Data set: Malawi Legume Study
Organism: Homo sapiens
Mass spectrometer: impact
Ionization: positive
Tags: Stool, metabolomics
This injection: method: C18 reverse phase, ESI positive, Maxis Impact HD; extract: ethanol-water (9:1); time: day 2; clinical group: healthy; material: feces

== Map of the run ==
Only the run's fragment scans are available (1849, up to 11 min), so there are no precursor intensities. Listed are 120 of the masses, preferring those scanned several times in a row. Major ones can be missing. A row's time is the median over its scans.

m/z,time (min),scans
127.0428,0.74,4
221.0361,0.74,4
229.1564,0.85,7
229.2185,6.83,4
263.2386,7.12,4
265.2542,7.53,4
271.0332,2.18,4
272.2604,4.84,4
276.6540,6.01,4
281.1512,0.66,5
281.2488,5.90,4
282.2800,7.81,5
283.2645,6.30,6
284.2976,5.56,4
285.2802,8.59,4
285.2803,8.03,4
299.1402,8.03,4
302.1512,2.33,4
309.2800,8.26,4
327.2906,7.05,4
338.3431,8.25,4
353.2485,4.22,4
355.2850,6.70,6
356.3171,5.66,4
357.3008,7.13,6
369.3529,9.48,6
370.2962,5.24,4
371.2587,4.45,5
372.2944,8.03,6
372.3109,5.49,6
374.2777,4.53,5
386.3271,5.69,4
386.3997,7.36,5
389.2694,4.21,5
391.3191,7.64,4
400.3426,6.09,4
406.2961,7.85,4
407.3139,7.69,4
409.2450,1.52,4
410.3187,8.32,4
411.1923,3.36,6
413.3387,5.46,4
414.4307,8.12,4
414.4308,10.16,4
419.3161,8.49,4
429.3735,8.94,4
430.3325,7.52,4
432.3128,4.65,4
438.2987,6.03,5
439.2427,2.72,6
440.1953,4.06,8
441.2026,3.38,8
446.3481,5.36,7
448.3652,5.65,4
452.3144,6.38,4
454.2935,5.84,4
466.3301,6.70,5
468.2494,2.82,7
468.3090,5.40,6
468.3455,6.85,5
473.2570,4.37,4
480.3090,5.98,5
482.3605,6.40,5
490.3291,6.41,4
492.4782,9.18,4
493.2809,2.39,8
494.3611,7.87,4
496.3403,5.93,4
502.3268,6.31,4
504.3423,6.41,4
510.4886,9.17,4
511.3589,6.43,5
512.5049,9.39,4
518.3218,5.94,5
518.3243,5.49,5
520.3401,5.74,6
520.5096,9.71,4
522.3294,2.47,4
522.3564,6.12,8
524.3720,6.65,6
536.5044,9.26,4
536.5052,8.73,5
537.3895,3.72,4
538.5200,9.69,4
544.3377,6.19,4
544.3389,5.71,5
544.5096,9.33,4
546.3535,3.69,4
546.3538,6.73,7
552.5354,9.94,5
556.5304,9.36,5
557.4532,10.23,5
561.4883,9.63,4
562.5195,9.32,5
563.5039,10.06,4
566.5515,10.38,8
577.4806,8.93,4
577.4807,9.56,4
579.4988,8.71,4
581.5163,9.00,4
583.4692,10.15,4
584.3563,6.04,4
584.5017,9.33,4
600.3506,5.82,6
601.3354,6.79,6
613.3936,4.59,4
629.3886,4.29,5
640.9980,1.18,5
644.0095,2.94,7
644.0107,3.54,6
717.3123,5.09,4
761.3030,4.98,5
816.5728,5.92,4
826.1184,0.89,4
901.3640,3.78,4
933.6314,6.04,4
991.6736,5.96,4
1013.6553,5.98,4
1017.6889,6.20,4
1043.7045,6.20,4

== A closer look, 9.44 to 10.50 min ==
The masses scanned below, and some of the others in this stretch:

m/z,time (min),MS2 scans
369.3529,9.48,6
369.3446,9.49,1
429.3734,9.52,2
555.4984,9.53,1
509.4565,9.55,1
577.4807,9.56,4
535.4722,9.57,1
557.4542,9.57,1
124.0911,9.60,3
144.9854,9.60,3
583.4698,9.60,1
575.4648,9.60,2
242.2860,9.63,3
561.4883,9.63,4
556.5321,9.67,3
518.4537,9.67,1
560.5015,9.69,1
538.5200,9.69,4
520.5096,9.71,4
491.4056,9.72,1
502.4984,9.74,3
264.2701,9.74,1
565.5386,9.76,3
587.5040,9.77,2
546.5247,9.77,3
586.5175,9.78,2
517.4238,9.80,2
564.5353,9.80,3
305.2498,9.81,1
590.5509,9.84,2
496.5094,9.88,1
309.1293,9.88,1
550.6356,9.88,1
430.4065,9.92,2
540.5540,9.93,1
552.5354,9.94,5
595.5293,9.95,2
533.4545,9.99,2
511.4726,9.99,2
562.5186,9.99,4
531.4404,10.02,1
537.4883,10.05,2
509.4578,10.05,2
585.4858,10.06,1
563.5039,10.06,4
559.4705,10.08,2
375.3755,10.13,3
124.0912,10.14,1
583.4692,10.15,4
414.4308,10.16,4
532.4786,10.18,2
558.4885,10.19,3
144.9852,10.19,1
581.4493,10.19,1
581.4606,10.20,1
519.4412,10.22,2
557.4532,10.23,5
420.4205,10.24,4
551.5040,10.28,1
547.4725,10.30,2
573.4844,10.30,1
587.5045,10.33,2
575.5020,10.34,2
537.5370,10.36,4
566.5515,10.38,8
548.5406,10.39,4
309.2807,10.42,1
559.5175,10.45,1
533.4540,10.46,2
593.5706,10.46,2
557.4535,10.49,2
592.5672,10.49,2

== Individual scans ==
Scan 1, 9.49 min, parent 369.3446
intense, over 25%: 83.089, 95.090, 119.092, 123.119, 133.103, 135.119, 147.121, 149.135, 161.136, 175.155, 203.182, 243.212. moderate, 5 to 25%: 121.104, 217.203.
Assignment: Unassigned.

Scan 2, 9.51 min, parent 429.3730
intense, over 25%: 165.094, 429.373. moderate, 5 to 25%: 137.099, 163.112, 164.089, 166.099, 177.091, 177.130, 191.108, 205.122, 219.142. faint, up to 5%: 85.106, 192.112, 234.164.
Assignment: Likely formula C29H48O2 ([M+H]+, ion C29H49O2+). Estimated probability 0.71.
Peak assignments:
- 429.373 = C29H49O2+ (precursor)
- 205.122 = C13H17O2+
- 191.108 = C12H15O2+
- 177.130 = C12H17O+
- 177.091 = C11H13O2+
- 165.094 = C10H13O2+
- 163.112 = C11H15O+
Possible structures for C29H48O2 [M+H]+ (probability):
- Cc1c(C)c2c(c(C)c1O)C=CC(C)(CCCC(C)CCCC(C)CCCC(C)C)O2, p=13%
- C=C(C)C(CCC(C)CCCC(C)C)CCC1(C)CCc2c(C)c(O)c(C)c(C)c2O1, p=3%
- none of these, p=84%

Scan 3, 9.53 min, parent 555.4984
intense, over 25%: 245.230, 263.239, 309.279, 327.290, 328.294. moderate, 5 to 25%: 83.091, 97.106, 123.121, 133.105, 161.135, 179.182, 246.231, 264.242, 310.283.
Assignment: Ion formula probably C34H67O5+. Estimated probability 0.80.
Peak assignments:
- 327.290 = C20H39O3+
- 309.279 = C20H37O2+
- 263.239 = C18H31O+
- 245.230 = C18H29+
- 179.182 = C13H23+

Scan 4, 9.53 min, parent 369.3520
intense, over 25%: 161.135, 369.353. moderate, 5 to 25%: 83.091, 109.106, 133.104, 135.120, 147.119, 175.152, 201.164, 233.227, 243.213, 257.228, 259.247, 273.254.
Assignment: Composition C27H45+; not identified further. A better scan would help confirm this.

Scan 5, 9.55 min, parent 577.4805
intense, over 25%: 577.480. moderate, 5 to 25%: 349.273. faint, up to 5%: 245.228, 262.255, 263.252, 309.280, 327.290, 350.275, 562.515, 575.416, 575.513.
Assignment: Ion formula probably C34H66NaO5+. This ion alone may not settle the call. Estimated probability 0.77.
Peak assignments:
- 577.480 = C34H66NaO5+ (precursor)
- 349.273 = C20H38NaO3+
- 327.290 = C20H39O3+
- 245.228 = C18H29+

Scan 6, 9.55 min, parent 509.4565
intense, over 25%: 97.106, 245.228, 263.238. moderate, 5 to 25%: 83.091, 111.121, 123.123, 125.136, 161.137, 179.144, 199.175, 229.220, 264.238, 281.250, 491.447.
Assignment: Ion formula probably C32H61O4+. Estimated probability 0.82.
Peak assignments:
- 491.447 = C32H59O3+ (loss of H2O)
- 281.250 = C18H33O2+
- 263.238 = C18H31O+
- 245.228 = C18H29+
- 179.144 = C12H19O+

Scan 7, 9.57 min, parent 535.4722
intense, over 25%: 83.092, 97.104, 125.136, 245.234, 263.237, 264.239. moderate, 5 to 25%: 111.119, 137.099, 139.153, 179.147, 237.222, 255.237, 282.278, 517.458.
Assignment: Ion formula probably C34H63O4+. Some main peaks are unassigned, so the spectrum may be mixed.

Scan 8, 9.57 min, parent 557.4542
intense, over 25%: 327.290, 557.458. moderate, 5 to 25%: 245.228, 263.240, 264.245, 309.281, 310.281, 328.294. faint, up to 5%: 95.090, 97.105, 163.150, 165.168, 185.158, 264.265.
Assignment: Ion formula probably C36H61O4+. This ion alone may not settle the call. Estimated probability 0.65.
Peak assignments:
- 557.458 = C36H61O4+ (precursor)
- 327.290 = C20H39O3+
- 309.281 = C20H37O2+
- 263.240 = C18H31O+
- 245.228 = C18H29+
- 163.150 = C12H19+

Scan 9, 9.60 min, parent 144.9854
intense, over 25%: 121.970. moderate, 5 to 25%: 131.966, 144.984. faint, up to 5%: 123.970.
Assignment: Reads as inorganic or metal-containing ion. A better scan would help confirm this. Estimated probability 0.54.

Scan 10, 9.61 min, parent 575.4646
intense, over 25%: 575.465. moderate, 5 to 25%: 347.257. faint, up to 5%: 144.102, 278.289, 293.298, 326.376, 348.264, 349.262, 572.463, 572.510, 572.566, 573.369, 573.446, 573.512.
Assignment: Tentative formulas, best first: C31H63N2O7+, score 0.10.

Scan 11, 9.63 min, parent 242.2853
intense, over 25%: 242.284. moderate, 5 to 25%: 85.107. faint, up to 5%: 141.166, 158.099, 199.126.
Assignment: Ion formula probably C16H36N+.

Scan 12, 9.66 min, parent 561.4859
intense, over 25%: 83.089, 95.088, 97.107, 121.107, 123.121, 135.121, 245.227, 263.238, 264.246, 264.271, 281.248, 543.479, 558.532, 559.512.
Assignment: Composition C34H66NaO4+; not identified further. This ion alone may not settle the call.

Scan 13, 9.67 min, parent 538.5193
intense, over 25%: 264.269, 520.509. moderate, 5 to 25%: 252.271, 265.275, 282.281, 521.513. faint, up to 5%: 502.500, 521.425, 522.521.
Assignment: [M+H]+ of Cer 18:1;O2/16:0, C34H67NO3 (rule-based lipid annotation). Double-bond positions are not determined.
Peak assignments:
- 520.509 = C34H66NO2+ (loss of H2O)
- 282.281 = C18H36NO+
- 264.269 = C18H34N+
- 252.271 = C17H34N+

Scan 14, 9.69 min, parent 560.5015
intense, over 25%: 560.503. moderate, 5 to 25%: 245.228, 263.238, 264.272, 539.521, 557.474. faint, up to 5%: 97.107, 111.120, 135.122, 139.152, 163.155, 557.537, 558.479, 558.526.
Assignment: Comes out with scan 13, and together they fit one molecule, C34H67NO3, as [M+H]+ there and [M+Na]+ here. Without that clue: Ion formula probably C36H66NO3+. A better scan would help confirm this.

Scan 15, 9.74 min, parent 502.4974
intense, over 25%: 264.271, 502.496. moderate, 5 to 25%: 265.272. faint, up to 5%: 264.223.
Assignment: Appears at about the same time as scan 13, and together they fit one molecule, C34H67NO3, as [M+H]+ there and [M+H-2H2O]+ here. So this ion is probably C34H64NO+.
Peak assignments:
- 502.496 = C34H64NO+ (precursor)
- 264.271 = C18H34N+

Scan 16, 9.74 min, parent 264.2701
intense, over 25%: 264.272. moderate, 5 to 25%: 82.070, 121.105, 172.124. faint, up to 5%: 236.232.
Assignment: Ion formula probably C18H34N+. May be an in-source fragment.

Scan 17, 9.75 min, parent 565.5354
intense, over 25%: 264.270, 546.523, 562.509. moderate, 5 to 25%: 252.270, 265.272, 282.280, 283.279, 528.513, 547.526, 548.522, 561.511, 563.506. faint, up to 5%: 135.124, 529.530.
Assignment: Likely the lipid Cer 36:2;O2 (C36H69NO3, [M+H]+). What was isolated is the M+1 isotope of that ion. Estimated probability 0.83.

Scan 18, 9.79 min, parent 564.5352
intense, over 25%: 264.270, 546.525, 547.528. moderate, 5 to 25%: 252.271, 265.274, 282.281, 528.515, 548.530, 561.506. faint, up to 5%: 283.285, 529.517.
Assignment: Cer 18:1;O2/18:1, C36H69NO3, [M+H]+; ceramide by its class-specific fragments.
Peak assignments:
- 546.525 = C36H68NO2+ (loss of H2O)
- 528.515 = C36H66NO+ (loss of 2 H2O)
- 282.281 = C18H36NO+
- 264.270 = C18H34N+
- 252.271 = C17H34N+

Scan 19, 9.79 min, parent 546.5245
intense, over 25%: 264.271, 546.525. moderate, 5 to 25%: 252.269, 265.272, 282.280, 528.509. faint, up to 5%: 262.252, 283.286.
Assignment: Comes out with scan 18, and together they fit one molecule, C36H69NO3, as [M+H]+ there and [M+H-H2O]+ here. That would make the ion C36H68NO2+.
Peak assignments:
- 546.525 = C36H68NO2+ (precursor)
- 282.280 = C18H36NO+
- 264.271 = C18H34N+
- 252.269 = C17H34N+

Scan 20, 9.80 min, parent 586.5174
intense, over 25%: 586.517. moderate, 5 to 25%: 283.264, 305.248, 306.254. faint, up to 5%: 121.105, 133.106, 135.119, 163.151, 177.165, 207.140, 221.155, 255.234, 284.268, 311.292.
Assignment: Elutes with scan 18, and the two masses fit one molecule, C36H69NO3, as [M+H]+ there and [M+Na]+ here. Likely the lipid Cer 36:2;O2 (C36H69NO3, [M+Na]+). This ion alone may not settle the call. Estimated probability 0.71.
Peak assignments:
- 586.517 = C36H69NNaO3+ (precursor)
- 283.264 = C18H35O2+
- 255.234 = C16H31O2+
- 221.155 = C14H21O2+
- 207.140 = C13H19O2+
- 177.165 = C13H21+

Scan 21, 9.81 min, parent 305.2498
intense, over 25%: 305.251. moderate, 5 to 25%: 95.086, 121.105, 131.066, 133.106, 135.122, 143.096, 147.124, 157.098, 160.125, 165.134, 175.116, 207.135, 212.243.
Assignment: Composition C20H33O2+; not identified further. A better scan would help confirm this.

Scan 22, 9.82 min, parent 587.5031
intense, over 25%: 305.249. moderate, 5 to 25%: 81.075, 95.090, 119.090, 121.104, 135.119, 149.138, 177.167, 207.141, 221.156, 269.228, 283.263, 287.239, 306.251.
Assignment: Composition C38H67O4+; not identified further. Estimated probability 0.94.
Peak assignments:
- 305.249 = C20H33O2+
- 287.239 = C20H31O+
- 283.263 = C18H35O2+
- 269.228 = C20H29+
- 221.156 = C14H21O2+
- 207.141 = C13H19O2+
- 135.119 = C10H15+

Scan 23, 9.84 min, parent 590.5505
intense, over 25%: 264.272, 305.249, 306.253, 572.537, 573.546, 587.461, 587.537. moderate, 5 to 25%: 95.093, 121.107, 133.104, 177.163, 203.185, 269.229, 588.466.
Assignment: Ion formula probably C38H72NO3+.

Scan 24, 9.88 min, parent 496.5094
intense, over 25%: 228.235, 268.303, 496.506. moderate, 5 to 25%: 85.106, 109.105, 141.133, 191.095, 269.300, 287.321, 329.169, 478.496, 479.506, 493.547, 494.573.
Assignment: Tentative formulas, best first: C32H66NO2+, score 0.76. Top candidate: [M+H]+ of C32H65NO2. Assuming C32H66NO2+: fragments: 268.303 C18H38N+, 228.235 C14H30NO+.

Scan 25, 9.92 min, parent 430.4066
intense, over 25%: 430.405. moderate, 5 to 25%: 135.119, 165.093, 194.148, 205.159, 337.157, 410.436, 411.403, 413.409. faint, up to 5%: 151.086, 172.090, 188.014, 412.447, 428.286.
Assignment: Unassigned.

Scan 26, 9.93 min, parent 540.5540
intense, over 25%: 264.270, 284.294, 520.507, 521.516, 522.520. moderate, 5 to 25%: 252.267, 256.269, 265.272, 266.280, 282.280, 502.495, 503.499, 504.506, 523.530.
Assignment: Precursor loses NH3 to 523.530. Tentative formulas, best first: C38H70N+, score 0.21.

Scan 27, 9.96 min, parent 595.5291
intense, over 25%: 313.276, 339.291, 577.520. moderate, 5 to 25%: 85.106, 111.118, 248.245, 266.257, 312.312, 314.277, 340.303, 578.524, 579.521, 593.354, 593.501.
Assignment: Ion formula probably C37H71O5+.
Peak assignments:
- 577.520 = C37H69O4+ (loss of H2O)
- 339.291 = C21H39O3+
- 313.276 = C19H37O3+
- 111.118 = C8H15+

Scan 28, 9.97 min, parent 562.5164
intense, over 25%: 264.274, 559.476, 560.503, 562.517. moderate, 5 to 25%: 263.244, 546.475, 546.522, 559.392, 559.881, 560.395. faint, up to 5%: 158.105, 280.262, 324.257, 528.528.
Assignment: Ion formula probably C36H68NO3+. A better scan would help confirm this.

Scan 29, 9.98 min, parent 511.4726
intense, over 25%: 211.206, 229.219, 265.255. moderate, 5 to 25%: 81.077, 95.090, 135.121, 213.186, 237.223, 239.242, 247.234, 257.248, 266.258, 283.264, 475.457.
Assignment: Ion formula probably C32H63O4+. Estimated probability 0.79. Likely class: Fatty Acyls.
Peak assignments:
- 475.457 = C32H59O2+ (loss of 2 H2O)
- 283.264 = C18H35O2+
- 265.255 = C18H33O+
- 257.248 = C16H33O2+
- 237.223 = C16H29O+
- 229.219 = C14H29O2+
- 213.186 = C13H25O2+
- 211.206 = C14H27O+

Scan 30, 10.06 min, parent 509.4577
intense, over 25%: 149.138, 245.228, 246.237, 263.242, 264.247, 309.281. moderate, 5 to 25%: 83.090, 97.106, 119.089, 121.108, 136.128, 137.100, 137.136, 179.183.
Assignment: Ion formula probably C32H61O4+. Some main peaks are unassigned, so the spectrum may be mixed.

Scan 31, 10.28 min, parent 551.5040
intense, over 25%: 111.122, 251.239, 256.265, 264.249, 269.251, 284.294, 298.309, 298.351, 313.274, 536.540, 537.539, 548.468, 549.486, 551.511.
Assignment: Unassigned.

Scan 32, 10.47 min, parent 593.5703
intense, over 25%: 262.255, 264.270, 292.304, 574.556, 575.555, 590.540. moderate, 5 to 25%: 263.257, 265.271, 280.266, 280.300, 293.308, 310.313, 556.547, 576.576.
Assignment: Likely the lipid Cer 38:2;O2 (C38H73NO3, [M+H]+). What was isolated is the M+1 isotope of that ion. Estimated probability 0.71.

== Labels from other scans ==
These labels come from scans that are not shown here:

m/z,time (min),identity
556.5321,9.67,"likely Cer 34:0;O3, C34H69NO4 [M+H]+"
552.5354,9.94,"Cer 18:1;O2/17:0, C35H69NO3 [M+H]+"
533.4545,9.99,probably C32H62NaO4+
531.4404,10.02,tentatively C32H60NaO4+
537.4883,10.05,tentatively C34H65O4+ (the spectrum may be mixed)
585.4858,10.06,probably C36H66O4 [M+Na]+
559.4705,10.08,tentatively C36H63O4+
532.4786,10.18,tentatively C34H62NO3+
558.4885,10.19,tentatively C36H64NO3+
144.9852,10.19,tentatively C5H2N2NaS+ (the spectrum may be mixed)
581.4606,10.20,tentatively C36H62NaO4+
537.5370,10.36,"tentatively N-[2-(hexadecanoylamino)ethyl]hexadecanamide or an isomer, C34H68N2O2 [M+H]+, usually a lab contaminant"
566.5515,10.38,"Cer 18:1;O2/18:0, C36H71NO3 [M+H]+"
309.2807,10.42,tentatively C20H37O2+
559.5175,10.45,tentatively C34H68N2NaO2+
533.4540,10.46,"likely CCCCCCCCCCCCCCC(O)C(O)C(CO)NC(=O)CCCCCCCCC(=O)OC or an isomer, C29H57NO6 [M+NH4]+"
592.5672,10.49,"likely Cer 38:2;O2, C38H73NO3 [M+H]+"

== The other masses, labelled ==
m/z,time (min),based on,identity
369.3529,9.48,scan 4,probably C27H45+
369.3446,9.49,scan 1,unknown
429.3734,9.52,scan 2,probably C29H48O2 [M+H]+
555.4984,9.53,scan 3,tentatively C34H67O5+
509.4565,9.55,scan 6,tentatively C32H61O4+
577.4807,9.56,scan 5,tentatively C34H66NaO5+
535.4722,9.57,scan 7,tentatively C34H63O4+ (the spectrum may be mixed)
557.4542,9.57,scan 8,tentatively C36H61O4+
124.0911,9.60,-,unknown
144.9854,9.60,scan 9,probably an inorganic or metal-containing ion
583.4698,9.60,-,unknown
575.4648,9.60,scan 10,unknown
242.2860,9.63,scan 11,tentatively C16H36N+
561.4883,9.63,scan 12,probably C34H66NaO4+
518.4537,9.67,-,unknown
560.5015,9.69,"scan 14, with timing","tentatively C36H66NO3+, though it may just be [M+Na]+ of the molecule that gives 538.5200 (Cer 18:1;O2/16:0)"
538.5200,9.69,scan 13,"Cer 18:1;O2/16:0, C34H67NO3 [M+H]+"
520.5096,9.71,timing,probably [M+H-H2O]+ of the molecule that gives 538.5200 (Cer 18:1;O2/16:0)
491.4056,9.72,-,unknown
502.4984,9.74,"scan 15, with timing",probably [M+H-2H2O]+ of the molecule that gives 538.5200 (Cer 18:1;O2/16:0)
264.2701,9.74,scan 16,tentatively C18H34N+
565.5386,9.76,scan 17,perhaps an isotope peak of C36H70NO3+
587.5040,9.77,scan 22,C38H67O4+
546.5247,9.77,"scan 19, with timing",probably [M+H-H2O]+ of the molecule that gives 564.5353 (Cer 18:1;O2/18:1)
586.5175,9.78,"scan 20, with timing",probably [M+Na]+ of the molecule that gives 564.5353 (Cer 18:1;O2/18:1)
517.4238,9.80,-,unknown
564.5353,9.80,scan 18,"Cer 18:1;O2/18:1, C36H69NO3 [M+H]+"
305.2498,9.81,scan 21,probably C20H33O2+
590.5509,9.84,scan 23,tentatively C38H72NO3+
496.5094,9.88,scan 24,unknown
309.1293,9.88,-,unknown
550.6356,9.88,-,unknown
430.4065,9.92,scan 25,unknown
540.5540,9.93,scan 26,unknown
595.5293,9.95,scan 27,tentatively C37H71O5+
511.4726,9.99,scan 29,tentatively C32H63O4+
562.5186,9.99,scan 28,tentatively C36H68NO3+
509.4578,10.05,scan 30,tentatively C32H61O4+ (the spectrum may be mixed)
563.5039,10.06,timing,probably [M+H]+ of the molecule that gives 585.4858 (C36H66O4)
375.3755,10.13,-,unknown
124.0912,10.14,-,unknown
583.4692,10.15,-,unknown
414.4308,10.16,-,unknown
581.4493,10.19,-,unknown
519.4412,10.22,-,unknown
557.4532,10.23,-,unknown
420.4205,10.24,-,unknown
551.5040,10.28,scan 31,unknown
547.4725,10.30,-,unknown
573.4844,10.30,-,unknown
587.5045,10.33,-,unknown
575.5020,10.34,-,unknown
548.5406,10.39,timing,probably [M+H-H2O]+ of the molecule that gives 566.5515 (Cer 18:1;O2/18:0)
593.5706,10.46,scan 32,perhaps an isotope peak of C38H74NO3+
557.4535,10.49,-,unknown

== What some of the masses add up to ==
- At 9.69 min, 3 masses probably come from one molecule, Cer 18:1;O2/16:0 (C34H67NO3): 538.5200 [M+H]+, 520.5096 [M+H-H2O]+ and 502.4984 [M+H-2H2O]+.
- At 9.80 min, 3 masses probably come from one molecule, Cer 18:1;O2/18:1 (C36H69NO3): 564.5353 [M+H]+, 586.5175 [M+Na]+ and 546.5247 [M+H-H2O]+.
- At 10.06 min, 2 masses probably come from one molecule, C36H66O4: 585.4858 [M+Na]+ and 563.5039 [M+H]+.
- At 10.38 min, 2 masses probably come from one molecule, Cer 18:1;O2/18:0 (C36H71NO3): 566.5515 [M+H]+ and 548.5406 [M+H-H2O]+.